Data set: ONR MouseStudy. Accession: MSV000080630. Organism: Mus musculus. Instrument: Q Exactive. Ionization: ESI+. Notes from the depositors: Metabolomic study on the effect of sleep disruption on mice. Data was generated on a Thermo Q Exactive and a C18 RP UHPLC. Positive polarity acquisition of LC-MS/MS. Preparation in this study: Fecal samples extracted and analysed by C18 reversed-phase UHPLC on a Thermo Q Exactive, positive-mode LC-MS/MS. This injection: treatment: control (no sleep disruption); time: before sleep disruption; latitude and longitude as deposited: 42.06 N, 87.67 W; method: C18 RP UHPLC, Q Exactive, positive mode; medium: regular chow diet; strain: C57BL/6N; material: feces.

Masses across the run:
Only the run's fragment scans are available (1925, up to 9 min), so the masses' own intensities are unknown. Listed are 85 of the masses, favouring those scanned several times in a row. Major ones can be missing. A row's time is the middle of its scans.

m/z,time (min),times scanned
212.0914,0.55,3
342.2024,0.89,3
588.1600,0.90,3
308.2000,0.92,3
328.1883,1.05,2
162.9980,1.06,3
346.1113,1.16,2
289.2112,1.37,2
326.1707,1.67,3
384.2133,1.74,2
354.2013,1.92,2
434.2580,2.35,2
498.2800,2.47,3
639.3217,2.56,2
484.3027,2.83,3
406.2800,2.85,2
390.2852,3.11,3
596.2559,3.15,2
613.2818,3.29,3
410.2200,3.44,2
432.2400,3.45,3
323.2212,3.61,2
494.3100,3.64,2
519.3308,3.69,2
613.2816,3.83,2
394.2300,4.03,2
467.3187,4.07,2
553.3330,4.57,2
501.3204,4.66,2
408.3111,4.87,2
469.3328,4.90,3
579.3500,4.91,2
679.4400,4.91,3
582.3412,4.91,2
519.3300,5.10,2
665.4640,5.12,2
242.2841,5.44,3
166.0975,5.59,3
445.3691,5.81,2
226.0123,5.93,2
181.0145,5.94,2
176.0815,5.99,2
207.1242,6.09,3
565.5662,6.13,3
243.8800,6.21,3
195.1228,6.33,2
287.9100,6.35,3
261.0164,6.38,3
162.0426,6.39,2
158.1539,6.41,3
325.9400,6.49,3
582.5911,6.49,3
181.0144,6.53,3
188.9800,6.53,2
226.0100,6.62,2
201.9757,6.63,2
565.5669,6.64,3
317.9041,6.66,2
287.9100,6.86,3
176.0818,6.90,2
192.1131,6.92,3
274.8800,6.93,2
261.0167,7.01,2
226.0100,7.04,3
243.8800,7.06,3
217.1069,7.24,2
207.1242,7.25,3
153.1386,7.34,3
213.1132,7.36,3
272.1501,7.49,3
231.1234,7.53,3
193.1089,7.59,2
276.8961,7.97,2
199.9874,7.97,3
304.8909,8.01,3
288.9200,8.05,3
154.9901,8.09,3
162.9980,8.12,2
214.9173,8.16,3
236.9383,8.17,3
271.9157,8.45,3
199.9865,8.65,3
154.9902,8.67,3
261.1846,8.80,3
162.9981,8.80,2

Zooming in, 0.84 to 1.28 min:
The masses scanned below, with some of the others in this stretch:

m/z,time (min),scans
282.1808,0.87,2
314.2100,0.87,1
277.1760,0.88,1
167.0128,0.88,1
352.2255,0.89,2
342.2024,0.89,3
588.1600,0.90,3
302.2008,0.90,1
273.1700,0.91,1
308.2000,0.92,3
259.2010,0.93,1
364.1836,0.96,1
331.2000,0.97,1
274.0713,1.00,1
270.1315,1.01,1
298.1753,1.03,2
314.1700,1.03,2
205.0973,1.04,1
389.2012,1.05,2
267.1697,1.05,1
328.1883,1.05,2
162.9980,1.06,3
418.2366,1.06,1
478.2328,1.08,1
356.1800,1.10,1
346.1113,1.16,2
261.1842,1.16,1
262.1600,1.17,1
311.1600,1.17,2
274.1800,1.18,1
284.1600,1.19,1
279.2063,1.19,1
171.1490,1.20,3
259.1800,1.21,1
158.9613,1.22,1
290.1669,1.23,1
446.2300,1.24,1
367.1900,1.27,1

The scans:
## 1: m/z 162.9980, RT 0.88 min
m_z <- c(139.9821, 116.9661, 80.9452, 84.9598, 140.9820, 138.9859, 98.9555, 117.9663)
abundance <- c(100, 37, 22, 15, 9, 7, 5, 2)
Reads as inorganic or metal-containing ion. Confidence 0.80.

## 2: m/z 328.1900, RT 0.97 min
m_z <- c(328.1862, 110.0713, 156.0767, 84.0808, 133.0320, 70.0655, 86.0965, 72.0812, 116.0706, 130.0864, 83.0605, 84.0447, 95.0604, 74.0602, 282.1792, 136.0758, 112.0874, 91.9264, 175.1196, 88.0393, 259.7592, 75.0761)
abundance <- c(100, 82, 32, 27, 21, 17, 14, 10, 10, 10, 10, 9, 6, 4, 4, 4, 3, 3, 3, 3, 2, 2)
By mass alone: 116.0706 C5H10NO2+, 95.0604 C5H7N2+, 86.0965 C5H12N+, 84.0808 C5H10N+, 84.0447 C4H6NO+, 83.0605 C4H7N2+, 74.0602 C3H8NO+, 72.0812 C4H10N+, 70.0655 C4H8N+. Possible markers: 86.0965 (leucine or isoleucine immonium), 84.0808 (lysine or pipecolate immonium), 70.0655 (proline immonium). No formula scored well. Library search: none.

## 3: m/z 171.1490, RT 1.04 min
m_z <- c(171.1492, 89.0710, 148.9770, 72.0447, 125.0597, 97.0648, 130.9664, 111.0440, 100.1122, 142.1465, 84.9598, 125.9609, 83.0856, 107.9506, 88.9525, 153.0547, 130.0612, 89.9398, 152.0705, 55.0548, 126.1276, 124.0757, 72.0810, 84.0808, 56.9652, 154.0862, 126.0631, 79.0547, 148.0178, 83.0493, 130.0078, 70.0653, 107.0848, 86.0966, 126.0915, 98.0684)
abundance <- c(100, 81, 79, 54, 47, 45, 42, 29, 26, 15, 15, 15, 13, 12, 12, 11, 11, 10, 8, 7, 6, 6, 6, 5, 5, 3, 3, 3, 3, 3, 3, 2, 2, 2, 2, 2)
Likely formula C9H18N2O ([M+H]+, ion C9H19N2O+).

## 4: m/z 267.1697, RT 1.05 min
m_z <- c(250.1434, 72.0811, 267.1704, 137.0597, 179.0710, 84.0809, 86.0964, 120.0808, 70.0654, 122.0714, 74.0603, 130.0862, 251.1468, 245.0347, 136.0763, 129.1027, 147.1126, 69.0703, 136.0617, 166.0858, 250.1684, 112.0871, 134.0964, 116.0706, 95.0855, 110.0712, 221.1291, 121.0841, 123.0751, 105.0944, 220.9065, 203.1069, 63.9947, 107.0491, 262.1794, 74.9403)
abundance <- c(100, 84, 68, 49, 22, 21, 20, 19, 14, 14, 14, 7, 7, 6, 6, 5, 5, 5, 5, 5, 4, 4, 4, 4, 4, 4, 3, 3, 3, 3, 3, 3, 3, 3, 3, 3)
[M+H]+ of C14H22N2O3; best candidate, uncertain: COc1cc(CCC(=O)NCCCCN)ccc1O. Confidence 0.60. Class: Phenols.
Annotated peaks:
m/z 69.0703 C5H9+
m/z 70.0654 C4H8N+
m/z 72.0811 C4H10N+
m/z 74.0603 C3H8NO+
m/z 84.0809 C5H10N+
m/z 86.0964 C5H12N+
m/z 120.0808 C8H10N+
m/z 122.0714 C8H10O+•
m/z 129.1027 C6H13N2O+
m/z 130.0862 C6H12NO2+
m/z 134.0964 C9H12N+
m/z 136.0763 C8H10NO+
m/z 137.0597 C8H9O2+
m/z 147.1126 C6H15N2O2+
m/z 166.0858 C9H12NO2+
m/z 179.0710 C10H11O3+
m/z 250.1434 C14H20NO3+
m/z 267.1704 precursor
Candidates for C14H22N2O3 [M+H]+, with the chance of each:
COc1cc(CCC(=O)NCCCCN)ccc1O 0.60
COc1ccc(CCC(=O)NCCCCN)cc1O (in silico) 0.04
something else 0.36

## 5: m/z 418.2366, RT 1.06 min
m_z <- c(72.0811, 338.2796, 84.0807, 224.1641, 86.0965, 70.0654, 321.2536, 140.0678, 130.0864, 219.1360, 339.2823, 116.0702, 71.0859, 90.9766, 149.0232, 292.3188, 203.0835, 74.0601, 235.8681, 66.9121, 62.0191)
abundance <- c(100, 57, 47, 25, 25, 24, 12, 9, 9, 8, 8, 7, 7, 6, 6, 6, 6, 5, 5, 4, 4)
Losses from the precursor: SO3 to 338.2796. By mass alone: 116.0702 C5H10NO2+, 86.0965 C5H12N+, 84.0807 C5H10N+, 72.0811 C4H10N+, 71.0859 C5H11+, 70.0654 C4H8N+. Possible markers: 86.0965 (leucine or isoleucine immonium), 84.0807 (lysine or pipecolate immonium), 70.0654 (proline immonium). Ranked ion formulas (unconfirmed): C19H36N3O5S+ 0.11. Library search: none.

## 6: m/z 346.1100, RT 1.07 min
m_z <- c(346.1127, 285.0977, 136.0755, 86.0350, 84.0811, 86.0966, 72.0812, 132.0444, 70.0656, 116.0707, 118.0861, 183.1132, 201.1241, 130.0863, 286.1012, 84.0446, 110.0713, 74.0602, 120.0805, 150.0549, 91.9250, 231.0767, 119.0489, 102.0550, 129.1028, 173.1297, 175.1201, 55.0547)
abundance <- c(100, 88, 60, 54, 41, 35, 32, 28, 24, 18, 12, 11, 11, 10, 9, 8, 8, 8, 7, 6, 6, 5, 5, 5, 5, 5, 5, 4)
By mass alone: 120.0805 C8H10N+, 118.0861 C5H12NO2+, 116.0707 C5H10NO2+, 102.0550 C4H8NO2+, 86.0966 C5H12N+, 84.0811 C5H10N+, 84.0446 C4H6NO+, 74.0602 C3H8NO+, 72.0812 C4H10N+, 70.0656 C4H8N+. Possible markers: 86.0966 (leucine or isoleucine immonium), 84.0811 (lysine or pipecolate immonium), 70.0656 (proline immonium). No formula scored well. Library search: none.

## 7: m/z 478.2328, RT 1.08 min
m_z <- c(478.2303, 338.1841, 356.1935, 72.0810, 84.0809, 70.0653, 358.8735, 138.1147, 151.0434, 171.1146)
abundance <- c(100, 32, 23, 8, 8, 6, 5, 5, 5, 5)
Tentative composition C19H36N5O7S+. The call may need more than this one scan. Confidence 0.55.
Annotated peaks:
m/z 70.0653 C4H8N+
m/z 72.0810 C4H10N+
m/z 84.0809 C5H10N+
m/z 151.0434 C5H11O3S+
m/z 478.2303 precursor

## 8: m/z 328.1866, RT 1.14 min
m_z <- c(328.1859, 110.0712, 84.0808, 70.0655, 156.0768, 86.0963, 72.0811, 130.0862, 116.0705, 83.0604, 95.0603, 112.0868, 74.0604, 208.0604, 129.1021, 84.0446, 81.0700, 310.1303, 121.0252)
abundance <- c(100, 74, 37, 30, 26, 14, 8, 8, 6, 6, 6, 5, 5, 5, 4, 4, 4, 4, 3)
Likely formula C15H25N3O5 ([M+H]+, ion C15H26N3O5+). This scan alone may not settle the call. Confidence 0.76.
Annotated peaks:
m/z 70.0655 C4H8N+
m/z 72.0811 C4H10N+
m/z 74.0604 C3H8NO+
m/z 81.0700 C6H9+
m/z 83.0604 C4H7N2+
m/z 84.0446 C4H6NO+
m/z 84.0808 C5H10N+
m/z 86.0963 C5H12N+
m/z 95.0603 C5H7N2+
m/z 110.0712 C5H8N3+
m/z 112.0868 C5H10N3+
m/z 116.0705 C5H10NO2+
m/z 121.0252 C2H5N2O4+
m/z 129.1021 C6H13N2O+
m/z 130.0862 C6H12NO2+
m/z 156.0768 C6H10N3O2+
m/z 328.1859 precursor

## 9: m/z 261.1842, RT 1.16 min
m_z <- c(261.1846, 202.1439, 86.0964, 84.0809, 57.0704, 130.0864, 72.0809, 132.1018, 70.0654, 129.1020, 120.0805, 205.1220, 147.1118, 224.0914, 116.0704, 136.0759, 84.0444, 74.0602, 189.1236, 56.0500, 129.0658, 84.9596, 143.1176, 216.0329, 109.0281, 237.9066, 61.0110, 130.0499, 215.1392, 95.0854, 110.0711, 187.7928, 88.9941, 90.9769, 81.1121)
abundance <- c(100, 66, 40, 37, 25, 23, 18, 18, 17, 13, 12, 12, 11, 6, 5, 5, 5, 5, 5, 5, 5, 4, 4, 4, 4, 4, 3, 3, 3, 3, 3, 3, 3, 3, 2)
Losses from the precursor: C4H8 to 205.1220. By mass alone: 86.0964 C5H12N+, 84.0809 C5H10N+, 72.0809 C4H10N+, 70.0654 C4H8N+, 57.0704 C4H9+, 56.0500 C3H6N+. Possible markers: 86.0964 (leucine or isoleucine immonium), 84.0809 (lysine or pipecolate immonium), 70.0654 (proline immonium). No formula scored well. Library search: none.

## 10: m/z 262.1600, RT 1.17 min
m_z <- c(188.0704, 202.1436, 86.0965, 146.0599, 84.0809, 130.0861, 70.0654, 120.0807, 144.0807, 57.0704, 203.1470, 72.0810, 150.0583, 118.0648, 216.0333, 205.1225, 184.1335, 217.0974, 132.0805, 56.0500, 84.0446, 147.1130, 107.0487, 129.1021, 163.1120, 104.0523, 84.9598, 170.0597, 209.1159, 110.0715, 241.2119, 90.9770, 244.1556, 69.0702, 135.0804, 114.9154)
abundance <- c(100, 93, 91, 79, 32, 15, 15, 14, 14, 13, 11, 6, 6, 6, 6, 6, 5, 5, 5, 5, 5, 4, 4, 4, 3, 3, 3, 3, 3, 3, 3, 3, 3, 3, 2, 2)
By mass alone: 144.0807 C10H10N+, 118.0648 C8H8N+, 86.0965 C5H12N+, 84.0809 C5H10N+, 72.0810 C4H10N+, 70.0654 C4H8N+, 57.0704 C4H9+. Possible markers: 86.0965 (leucine or isoleucine immonium), 84.0809 (lysine or pipecolate immonium). No formula scored well. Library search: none.

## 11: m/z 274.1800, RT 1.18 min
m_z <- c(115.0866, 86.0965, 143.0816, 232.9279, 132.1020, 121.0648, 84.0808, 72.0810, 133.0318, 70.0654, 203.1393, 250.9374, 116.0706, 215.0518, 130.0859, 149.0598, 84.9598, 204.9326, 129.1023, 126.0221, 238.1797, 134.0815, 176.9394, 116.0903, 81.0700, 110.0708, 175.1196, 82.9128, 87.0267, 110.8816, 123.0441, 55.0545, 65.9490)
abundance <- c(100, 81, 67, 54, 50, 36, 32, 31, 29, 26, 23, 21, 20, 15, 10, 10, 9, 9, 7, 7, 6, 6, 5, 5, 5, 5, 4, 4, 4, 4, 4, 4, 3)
By mass alone: 116.0706 C5H10NO2+, 86.0965 C5H12N+, 84.0808 C5H10N+, 72.0810 C4H10N+, 70.0654 C4H8N+. Possible markers: 86.0965 (leucine or isoleucine immonium), 84.0808 (lysine or pipecolate immonium), 70.0654 (proline immonium). No formula scored well. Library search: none.

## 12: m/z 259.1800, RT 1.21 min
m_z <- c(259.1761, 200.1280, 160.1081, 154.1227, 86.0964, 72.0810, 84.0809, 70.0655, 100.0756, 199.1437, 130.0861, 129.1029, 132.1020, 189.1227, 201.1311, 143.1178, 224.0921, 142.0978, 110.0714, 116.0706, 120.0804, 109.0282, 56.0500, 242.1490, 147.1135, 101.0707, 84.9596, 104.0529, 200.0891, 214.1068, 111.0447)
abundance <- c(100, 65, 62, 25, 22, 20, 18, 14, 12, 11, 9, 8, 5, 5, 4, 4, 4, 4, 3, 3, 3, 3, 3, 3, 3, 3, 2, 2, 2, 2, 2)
By mass alone: 129.1029 C6H13N2O+, 86.0964 C5H12N+, 84.0809 C5H10N+, 72.0810 C4H10N+, 70.0655 C4H8N+. Possible markers: 86.0964 (leucine or isoleucine immonium), 84.0809 (lysine or pipecolate immonium), 70.0655 (proline immonium). No formula scored well. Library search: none.

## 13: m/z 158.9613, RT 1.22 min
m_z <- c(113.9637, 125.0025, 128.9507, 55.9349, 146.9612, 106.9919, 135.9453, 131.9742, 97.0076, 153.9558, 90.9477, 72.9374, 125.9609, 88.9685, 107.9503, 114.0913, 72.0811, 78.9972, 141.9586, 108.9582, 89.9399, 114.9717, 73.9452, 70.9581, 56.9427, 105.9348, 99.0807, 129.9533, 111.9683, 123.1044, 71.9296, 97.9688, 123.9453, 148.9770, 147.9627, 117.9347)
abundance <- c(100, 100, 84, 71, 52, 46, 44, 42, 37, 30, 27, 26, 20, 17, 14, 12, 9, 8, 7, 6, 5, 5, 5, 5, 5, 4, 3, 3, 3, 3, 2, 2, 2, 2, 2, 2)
Reads as salt cluster ion. Confidence 0.80.

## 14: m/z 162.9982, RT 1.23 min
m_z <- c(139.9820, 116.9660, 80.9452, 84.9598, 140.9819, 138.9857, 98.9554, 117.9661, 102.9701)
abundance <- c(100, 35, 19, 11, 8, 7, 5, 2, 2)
Reads as inorganic or metal-containing ion. Confidence 0.80.

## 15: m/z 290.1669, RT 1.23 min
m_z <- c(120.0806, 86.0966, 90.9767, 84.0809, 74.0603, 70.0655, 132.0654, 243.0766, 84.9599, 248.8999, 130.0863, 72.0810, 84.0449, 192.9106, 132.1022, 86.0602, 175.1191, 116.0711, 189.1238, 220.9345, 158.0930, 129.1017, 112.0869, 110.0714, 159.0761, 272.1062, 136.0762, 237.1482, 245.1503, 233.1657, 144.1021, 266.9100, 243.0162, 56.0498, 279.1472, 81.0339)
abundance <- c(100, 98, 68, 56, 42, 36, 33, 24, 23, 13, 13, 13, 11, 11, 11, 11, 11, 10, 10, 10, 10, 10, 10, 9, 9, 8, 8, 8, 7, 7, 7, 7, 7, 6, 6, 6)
By mass alone: 120.0806 C8H10N+, 86.0966 C5H12N+, 86.0602 C4H8NO+, 84.0809 C5H10N+, 84.0449 C4H6NO+, 74.0603 C3H8NO+, 72.0810 C4H10N+, 70.0655 C4H8N+, 56.0498 C3H6N+. Possible markers: 120.0806 (phenylalanine immonium), 86.0966 (leucine or isoleucine immonium), 84.0809 (lysine or pipecolate immonium). No formula scored well. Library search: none.

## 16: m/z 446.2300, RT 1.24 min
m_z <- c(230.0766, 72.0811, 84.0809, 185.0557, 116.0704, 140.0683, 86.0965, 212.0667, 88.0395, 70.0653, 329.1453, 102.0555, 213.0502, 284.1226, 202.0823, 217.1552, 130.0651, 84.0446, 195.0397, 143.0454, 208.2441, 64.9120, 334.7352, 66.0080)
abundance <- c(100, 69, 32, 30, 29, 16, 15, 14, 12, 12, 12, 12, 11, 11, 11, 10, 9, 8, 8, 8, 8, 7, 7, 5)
By mass alone: 130.0651 C9H8N+, 116.0704 C5H10NO2+, 102.0555 C4H8NO2+, 88.0395 C3H6NO2+, 86.0965 C5H12N+, 84.0809 C5H10N+, 84.0446 C4H6NO+, 72.0811 C4H10N+, 70.0653 C4H8N+. Possible markers: 86.0965 (leucine or isoleucine immonium), 84.0809 (lysine or pipecolate immonium). No formula scored well. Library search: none.

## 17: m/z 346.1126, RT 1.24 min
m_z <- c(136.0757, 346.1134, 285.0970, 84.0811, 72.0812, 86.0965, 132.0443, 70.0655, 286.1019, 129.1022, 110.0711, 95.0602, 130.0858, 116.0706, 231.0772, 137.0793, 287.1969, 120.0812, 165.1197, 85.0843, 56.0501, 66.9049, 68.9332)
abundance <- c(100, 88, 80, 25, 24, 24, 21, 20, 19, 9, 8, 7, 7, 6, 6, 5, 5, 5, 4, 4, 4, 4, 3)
By mass alone: 116.0706 C5H10NO2+, 95.0602 C5H7N2+, 86.0965 C5H12N+, 84.0811 C5H10N+, 72.0812 C4H10N+, 70.0655 C4H8N+. Possible markers: 86.0965 (leucine or isoleucine immonium), 84.0811 (lysine or pipecolate immonium), 70.0655 (proline immonium). No formula scored well. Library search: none.

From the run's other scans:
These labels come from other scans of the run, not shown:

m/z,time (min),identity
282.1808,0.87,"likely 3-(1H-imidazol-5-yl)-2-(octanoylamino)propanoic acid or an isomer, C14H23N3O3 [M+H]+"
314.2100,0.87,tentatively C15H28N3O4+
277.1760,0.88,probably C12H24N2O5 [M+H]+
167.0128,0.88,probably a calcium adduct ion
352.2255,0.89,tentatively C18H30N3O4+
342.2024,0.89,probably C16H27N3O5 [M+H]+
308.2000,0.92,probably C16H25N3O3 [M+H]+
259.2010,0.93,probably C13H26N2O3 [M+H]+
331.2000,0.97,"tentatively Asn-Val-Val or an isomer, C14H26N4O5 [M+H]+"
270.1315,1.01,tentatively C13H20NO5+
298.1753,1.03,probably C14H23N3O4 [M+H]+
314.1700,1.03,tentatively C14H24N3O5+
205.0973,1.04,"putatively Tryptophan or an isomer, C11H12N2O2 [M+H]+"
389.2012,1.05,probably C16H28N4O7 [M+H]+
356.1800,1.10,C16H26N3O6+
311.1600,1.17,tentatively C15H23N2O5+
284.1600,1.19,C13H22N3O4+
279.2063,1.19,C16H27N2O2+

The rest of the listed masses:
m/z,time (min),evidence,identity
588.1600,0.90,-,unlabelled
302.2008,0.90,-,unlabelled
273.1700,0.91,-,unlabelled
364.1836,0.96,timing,probably [M+Na]+ of the molecule that gives 342.2024 (C16H27N3O5)
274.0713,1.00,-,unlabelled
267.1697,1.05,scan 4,"tentatively COc1cc(CCC(=O)NCCCCN)ccc1O, C14H22N2O3 [M+H]+"
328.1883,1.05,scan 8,probably C15H25N3O5 [M+H]+
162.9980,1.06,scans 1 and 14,probably an inorganic or metal-containing ion
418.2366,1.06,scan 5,unlabelled
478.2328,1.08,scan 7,tentatively C19H36N5O7S+
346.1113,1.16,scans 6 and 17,unlabelled
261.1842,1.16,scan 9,unlabelled
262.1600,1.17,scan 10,unlabelled
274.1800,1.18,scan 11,unlabelled
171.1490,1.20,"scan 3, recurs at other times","probably C9H18N2O [M+H]+ (perhaps background, or a peak's tail)"
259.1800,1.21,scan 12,unlabelled
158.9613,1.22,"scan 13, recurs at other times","probably a salt cluster ion (perhaps background, or a peak's tail)"
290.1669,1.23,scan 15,unlabelled
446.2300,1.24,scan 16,unlabelled
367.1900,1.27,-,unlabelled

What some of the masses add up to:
- At 0.89 min, 2 masses probably come from one molecule, C16H27N3O5: 342.2024 [M+H]+ and 364.1836 [M+Na]+.